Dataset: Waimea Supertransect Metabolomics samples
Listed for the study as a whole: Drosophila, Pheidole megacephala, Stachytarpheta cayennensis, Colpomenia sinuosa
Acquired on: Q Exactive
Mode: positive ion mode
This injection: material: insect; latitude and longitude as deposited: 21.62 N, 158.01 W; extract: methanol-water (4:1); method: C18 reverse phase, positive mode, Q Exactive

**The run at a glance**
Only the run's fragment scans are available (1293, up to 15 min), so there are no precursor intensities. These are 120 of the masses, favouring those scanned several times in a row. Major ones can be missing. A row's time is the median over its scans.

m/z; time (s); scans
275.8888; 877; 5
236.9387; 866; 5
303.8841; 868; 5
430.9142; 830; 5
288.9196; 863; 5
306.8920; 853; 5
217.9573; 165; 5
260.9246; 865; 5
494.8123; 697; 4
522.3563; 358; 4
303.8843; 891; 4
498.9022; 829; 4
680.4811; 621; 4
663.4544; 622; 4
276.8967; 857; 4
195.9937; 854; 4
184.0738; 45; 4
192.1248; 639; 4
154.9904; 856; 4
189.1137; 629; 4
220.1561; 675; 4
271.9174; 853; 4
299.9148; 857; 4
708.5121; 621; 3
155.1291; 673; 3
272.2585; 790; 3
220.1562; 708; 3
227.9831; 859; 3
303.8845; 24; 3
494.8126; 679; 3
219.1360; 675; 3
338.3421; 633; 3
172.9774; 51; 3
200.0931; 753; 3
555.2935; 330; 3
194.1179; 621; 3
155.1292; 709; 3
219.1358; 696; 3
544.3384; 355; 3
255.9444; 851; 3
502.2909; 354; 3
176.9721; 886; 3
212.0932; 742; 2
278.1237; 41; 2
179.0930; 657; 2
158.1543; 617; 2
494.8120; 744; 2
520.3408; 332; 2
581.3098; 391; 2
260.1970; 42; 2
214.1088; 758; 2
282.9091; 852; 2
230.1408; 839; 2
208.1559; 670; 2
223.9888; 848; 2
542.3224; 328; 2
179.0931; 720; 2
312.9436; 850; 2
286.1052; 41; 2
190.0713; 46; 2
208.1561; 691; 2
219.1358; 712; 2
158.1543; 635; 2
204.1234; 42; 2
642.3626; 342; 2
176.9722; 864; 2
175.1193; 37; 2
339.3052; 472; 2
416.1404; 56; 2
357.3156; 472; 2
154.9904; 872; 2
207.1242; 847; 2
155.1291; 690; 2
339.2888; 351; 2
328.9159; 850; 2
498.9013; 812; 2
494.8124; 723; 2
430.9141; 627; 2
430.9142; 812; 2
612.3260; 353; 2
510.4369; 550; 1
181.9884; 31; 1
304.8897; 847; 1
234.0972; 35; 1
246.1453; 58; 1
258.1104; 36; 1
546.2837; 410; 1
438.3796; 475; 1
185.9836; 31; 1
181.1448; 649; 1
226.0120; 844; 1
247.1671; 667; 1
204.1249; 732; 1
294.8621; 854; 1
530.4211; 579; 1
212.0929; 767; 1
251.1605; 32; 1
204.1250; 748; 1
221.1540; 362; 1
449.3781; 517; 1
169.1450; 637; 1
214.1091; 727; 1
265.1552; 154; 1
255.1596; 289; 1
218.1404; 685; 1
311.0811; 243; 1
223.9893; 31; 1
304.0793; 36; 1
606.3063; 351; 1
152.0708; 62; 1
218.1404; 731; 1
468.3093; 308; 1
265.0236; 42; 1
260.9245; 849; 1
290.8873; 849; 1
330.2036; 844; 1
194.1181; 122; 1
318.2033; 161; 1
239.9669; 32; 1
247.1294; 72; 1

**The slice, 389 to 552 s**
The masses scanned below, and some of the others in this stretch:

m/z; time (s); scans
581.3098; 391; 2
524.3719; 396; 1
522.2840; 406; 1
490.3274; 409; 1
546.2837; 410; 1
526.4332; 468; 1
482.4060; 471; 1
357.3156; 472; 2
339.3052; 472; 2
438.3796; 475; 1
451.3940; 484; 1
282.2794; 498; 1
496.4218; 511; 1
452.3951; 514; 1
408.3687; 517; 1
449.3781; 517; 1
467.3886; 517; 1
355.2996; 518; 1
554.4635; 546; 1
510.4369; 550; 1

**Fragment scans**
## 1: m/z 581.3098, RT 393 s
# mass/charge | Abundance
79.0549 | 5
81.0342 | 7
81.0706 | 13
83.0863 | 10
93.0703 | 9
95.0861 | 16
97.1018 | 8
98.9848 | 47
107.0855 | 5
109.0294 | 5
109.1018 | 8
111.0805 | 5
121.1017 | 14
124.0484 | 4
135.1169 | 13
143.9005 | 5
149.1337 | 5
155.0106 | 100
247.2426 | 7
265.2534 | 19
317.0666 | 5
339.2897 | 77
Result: A weak lead: LPI 18:1, C27H51O12P, [M+H-H2O]+.
Annotated peaks: 79.0549: C6H7+; 81.0342: C5H5O+; 81.0706: C6H9+; 83.0863: C6H11+; 93.0703: C7H9+; 95.0861: C7H11+; 97.1018: C7H13+; 98.9848: H4O4P+; 107.0855: C8H11+; 109.0294: C6H5O2+; 109.1018: C8H13+; 111.0805: C7H11O+; 121.1017: C9H13+; 135.1169: C10H15+; 149.1337: C11H17+; 155.0106: C3H8O5P+; 247.2426: C18H31+; 265.2534: C18H33O+; 339.2897: C21H39O3+

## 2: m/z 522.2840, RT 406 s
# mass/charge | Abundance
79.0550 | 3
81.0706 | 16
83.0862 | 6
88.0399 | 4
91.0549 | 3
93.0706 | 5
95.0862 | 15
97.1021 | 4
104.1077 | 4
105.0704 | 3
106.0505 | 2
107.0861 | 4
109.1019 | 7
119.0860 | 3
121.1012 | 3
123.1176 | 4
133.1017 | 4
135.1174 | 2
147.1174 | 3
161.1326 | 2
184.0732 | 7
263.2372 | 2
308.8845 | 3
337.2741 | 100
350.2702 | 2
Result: The ion is C24H45NO9P+. Class: Glycerophospholipids.
Annotated peaks: 81.0706: C6H9+; 83.0862: C6H11+; 93.0706: C7H9+; 95.0862: C7H11+; 104.1077: C5H14NO+; 107.0861: C8H11+; 109.1019: C8H13+; 123.1176: C9H15+; 184.0732: C5H15NO4P+; 337.2741: C21H37O3+

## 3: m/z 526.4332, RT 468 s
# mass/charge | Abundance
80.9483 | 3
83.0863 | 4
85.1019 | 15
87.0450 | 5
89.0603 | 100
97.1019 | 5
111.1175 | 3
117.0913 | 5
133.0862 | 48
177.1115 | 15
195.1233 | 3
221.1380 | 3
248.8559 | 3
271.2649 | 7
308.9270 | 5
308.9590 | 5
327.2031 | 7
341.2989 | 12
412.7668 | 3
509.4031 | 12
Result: C27H60NO8+; most likely C27H56O8 as [M+NH4]+. No structure assigned. Class: Organooxygen compounds.
Ranked candidates for C27H56O8 [M+NH4]+: 0.19 CCCCCCCCCCCCCOCCOCCOCCOCCOCCOCCOCCO; 0.10 CCCCCCCCCCCC(C)OCCOCCOCCOCCOCCOCCOCCO (in silico); 0.71 none of these
Annotated peaks: 85.1019: C6H13+; 87.0450: C4H7O2+; 97.1019: C7H13+; 117.0913: C6H13O2+; 271.2649: C17H35O2+; 327.2031: C14H31O8+

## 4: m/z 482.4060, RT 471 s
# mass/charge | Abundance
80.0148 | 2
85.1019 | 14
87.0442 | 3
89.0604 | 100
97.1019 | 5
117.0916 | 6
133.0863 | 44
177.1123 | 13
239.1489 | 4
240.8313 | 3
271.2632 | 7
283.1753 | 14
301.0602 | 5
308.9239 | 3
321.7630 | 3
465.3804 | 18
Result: C25H56NO7+; most likely C25H52O7 as [M+NH4]+. No structure assigned. Class: Organooxygen compounds.
Annotated peaks: 85.1019: C6H13+; 97.1019: C7H13+; 117.0916: C6H13O2+; 465.3804: C25H53O7+ (NH3 lost)

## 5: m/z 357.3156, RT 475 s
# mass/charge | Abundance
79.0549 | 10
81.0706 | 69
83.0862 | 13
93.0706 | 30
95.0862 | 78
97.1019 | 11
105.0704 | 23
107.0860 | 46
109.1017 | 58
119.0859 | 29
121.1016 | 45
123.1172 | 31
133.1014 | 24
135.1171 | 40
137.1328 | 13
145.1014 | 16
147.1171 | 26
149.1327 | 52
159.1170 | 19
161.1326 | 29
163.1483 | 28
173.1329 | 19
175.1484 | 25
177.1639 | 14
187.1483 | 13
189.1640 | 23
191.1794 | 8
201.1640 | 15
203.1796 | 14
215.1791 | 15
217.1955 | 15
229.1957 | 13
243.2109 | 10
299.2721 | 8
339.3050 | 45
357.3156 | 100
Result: The ion is C25H41O+.
Annotated peaks: 79.0549: C6H7+; 81.0706: C6H9+; 83.0862: C6H11+; 93.0706: C7H9+; 95.0862: C7H11+; 97.1019: C7H13+; 105.0704: C8H9+; 107.0860: C8H11+; 109.1017: C8H13+; 119.0859: C9H11+; 121.1016: C9H13+; 123.1172: C9H15+; 133.1014: C10H13+; 135.1171: C10H15+; 137.1328: C10H17+; 145.1014: C11H13+; 147.1171: C11H15+; 149.1327: C11H17+; 159.1170: C12H15+; 161.1326: C12H17+; 163.1483: C12H19+; 173.1329: C13H17+; 175.1484: C13H19+; 177.1639: C13H21+; 187.1483: C14H19+; 189.1640: C14H21+; 191.1794: C14H23+; 201.1640: C15H21+; 203.1796: C15H23+; 217.1955: C16H25+; 229.1957: C17H25+; 243.2109: C18H27+; 339.3050: C25H39+ (H2O lost); 357.3156: precursor

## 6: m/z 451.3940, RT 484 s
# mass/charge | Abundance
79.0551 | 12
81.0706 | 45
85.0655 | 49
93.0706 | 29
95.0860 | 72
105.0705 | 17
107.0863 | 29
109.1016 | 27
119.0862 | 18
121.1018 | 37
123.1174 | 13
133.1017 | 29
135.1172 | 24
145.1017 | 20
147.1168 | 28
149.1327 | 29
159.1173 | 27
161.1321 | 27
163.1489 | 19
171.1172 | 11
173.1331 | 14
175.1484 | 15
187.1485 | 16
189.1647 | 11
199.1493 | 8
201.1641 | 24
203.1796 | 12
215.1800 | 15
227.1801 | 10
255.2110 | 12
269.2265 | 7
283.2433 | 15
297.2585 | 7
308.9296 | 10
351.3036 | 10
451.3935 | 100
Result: The ion is C32H51O+. This scan alone may not settle the call.
Annotated peaks: 79.0551: C6H7+; 81.0706: C6H9+; 85.0655: C5H9O+; 93.0706: C7H9+; 95.0860: C7H11+; 105.0705: C8H9+; 107.0863: C8H11+; 109.1016: C8H13+; 119.0862: C9H11+; 121.1018: C9H13+; 123.1174: C9H15+; 133.1017: C10H13+; 135.1172: C10H15+; 145.1017: C11H13+; 147.1168: C11H15+; 149.1327: C11H17+; 159.1173: C12H15+; 163.1489: C12H19+; 171.1172: C13H15+; 173.1331: C13H17+; 175.1484: C13H19+; 187.1485: C14H19+; 189.1647: C14H21+; 199.1493: C15H19+; 201.1641: C15H21+; 203.1796: C15H23+; 215.1800: C16H23+; 227.1801: C17H23+; 255.2110: C19H27+; 283.2433: C21H31+; 297.2585: C22H33+; 451.3935: precursor

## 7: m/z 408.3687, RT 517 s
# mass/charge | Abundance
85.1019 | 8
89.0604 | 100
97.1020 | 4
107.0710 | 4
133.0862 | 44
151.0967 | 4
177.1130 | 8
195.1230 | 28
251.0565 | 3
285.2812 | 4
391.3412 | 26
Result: C22H50NO5+; most likely C22H46O5 as [M+NH4]+. No structure assigned. Class: Organooxygen compounds.
Ranked candidates for C22H46O5 [M+NH4]+: 0.56 2-[2-[2-(2-tetradecoxyethoxy)ethoxy]ethoxy]ethanol, CCCCCCCCCCCCCCOCCOCCOCCOCCO; 0.44 none of these
Annotated peaks: 85.1019: C6H13+; 107.0710: C4H11O3+; 151.0967: C6H15O4+; 195.1230: C8H19O5+

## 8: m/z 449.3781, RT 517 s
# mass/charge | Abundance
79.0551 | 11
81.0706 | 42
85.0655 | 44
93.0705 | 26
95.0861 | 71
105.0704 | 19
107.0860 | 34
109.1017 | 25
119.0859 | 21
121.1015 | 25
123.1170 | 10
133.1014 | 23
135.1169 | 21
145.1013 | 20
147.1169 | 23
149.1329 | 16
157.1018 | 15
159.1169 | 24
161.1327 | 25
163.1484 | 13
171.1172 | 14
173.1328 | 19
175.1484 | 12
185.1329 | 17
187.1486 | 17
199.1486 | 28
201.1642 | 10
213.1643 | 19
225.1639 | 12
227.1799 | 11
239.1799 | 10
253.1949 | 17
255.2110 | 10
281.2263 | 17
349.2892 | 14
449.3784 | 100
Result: The ion is C32H49O+. Another ion of the same compound would help confirm this.
Annotated peaks: 79.0551: C6H7+; 81.0706: C6H9+; 85.0655: C5H9O+; 93.0705: C7H9+; 95.0861: C7H11+; 105.0704: C8H9+; 107.0860: C8H11+; 109.1017: C8H13+; 119.0859: C9H11+; 121.1015: C9H13+; 123.1170: C9H15+; 133.1014: C10H13+; 135.1169: C10H15+; 145.1013: C11H13+; 147.1169: C11H15+; 149.1329: C11H17+; 157.1018: C12H13+; 159.1169: C12H15+; 161.1327: C12H17+; 163.1484: C12H19+; 171.1172: C13H15+; 173.1328: C13H17+; 175.1484: C13H19+; 185.1329: C14H17+; 187.1486: C14H19+; 199.1486: C15H19+; 201.1642: C15H21+; 213.1643: C16H21+; 227.1799: C17H23+; 239.1799: C18H23+; 255.2110: C19H27+; 449.3784: precursor

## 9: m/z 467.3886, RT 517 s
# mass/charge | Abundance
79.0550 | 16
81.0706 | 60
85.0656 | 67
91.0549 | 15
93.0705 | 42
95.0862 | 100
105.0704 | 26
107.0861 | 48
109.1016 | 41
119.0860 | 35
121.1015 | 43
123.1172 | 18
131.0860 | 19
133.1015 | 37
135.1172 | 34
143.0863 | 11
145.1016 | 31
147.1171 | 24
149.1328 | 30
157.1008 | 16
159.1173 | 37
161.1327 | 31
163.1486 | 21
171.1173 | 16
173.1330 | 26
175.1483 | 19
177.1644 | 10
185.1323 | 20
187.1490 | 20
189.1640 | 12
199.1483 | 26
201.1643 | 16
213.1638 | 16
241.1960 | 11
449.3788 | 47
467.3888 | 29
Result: The ion is C32H51O2+. Class: Prenol lipids.
Annotated peaks: 79.0550: C6H7+; 81.0706: C6H9+; 85.0656: C5H9O+; 91.0549: C7H7+; 93.0705: C7H9+; 95.0862: C7H11+; 105.0704: C8H9+; 107.0861: C8H11+; 109.1016: C8H13+; 119.0860: C9H11+; 121.1015: C9H13+; 123.1172: C9H15+; 131.0860: C10H11+; 133.1015: C10H13+; 135.1172: C10H15+; 143.0863: C11H11+; 145.1016: C11H13+; 147.1171: C11H15+; 149.1328: C11H17+; 159.1173: C12H15+; 161.1327: C12H17+; 163.1486: C12H19+; 171.1173: C13H15+; 173.1330: C13H17+; 175.1483: C13H19+; 177.1644: C13H21+; 187.1490: C14H19+; 189.1640: C14H21+; 199.1483: C15H19+; 201.1643: C15H21+; 241.1960: C18H25+; 449.3788: C32H49O+ (H2O lost); 467.3888: precursor

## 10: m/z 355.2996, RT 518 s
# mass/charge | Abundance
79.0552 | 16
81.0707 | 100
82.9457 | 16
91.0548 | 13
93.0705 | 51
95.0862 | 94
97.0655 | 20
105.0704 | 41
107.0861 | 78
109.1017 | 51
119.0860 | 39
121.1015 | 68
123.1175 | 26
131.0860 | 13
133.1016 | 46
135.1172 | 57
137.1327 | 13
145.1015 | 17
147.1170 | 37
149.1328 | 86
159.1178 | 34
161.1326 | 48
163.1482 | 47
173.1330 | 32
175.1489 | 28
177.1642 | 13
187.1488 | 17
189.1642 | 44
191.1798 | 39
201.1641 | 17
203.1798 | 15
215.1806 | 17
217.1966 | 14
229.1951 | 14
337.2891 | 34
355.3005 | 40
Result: The ion is C25H39O+.
Annotated peaks: 79.0552: C6H7+; 81.0707: C6H9+; 91.0548: C7H7+; 93.0705: C7H9+; 95.0862: C7H11+; 97.0655: C6H9O+; 105.0704: C8H9+; 107.0861: C8H11+; 109.1017: C8H13+; 119.0860: C9H11+; 121.1015: C9H13+; 123.1175: C9H15+; 131.0860: C10H11+; 133.1016: C10H13+; 135.1172: C10H15+; 137.1327: C10H17+; 145.1015: C11H13+; 147.1170: C11H15+; 149.1328: C11H17+; 159.1178: C12H15+; 161.1326: C12H17+; 163.1482: C12H19+; 173.1330: C13H17+; 175.1489: C13H19+; 177.1642: C13H21+; 187.1488: C14H19+; 189.1642: C14H21+; 191.1798: C14H23+; 201.1641: C15H21+; 203.1798: C15H23+; 215.1806: C16H23+; 217.1966: C16H25+; 355.3005: precursor

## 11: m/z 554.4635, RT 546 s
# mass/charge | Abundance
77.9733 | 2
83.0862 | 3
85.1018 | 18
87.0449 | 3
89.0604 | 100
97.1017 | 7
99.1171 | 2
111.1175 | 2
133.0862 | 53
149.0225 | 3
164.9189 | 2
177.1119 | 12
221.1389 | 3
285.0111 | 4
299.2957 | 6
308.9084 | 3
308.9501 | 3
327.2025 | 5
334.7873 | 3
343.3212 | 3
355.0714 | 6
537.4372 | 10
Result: C29H64NO8+; most likely C29H60O8 as [M+NH4]+. No structure assigned. Class: Organooxygen compounds.
Ranked candidates for C29H60O8 [M+NH4]+: 0.48 CCCCCCCCCCCCCCCOCCOCCOCCOCCOCCOCCOCCO; 0.52 none of these
Annotated peaks: 85.1018: C6H13+; 97.1017: C7H13+; 299.2957: C19H39O2+; 327.2025: C14H31O8+; 537.4372: C29H61O8+ (NH3 lost)

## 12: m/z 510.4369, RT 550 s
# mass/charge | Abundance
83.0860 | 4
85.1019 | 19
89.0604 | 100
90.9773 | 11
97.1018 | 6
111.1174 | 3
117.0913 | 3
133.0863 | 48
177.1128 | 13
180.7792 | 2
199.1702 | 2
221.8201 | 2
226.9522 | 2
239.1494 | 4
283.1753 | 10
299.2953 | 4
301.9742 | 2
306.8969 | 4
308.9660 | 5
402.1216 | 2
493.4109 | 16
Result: C27H60NO7+; most likely C27H56O7 as [M+NH4]+. No structure assigned. Class: Organooxygen compounds.
Ranked candidates for C27H56O7 [M+NH4]+: 0.50 CCCCCCCCCCCCCCCOCCOCCOCCOCCOCCOCCO; 0.50 none of these
Annotated peaks: 83.0860: C6H11+; 85.1019: C6H13+; 97.1018: C7H13+; 493.4109: C27H57O7+ (NH3 lost)

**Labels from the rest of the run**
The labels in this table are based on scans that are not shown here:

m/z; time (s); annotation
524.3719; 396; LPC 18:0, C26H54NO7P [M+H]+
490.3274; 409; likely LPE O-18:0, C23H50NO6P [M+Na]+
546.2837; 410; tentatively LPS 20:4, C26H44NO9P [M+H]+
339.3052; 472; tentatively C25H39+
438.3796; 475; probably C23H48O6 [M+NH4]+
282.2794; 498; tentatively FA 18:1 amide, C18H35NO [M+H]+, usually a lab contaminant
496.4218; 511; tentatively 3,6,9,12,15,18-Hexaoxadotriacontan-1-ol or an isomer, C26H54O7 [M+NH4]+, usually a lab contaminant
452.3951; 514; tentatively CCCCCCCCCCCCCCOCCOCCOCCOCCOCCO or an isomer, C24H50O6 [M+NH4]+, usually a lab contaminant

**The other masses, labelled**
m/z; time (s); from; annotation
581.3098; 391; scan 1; tentatively LPI 18:1, C27H51O12P [M+H-H2O]+
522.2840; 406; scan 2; C24H45NO9P+
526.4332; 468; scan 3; probably C27H56O8 [M+NH4]+
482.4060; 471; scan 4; probably C25H52O7 [M+NH4]+
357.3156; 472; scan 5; C25H41O+
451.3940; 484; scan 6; probably C32H51O+
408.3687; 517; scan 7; probably C22H46O5 [M+NH4]+
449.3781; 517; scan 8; probably C32H49O+
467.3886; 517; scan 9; C32H51O2+
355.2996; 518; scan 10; C25H39O+
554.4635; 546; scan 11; probably C29H60O8 [M+NH4]+
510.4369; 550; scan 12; probably C27H56O7 [M+NH4]+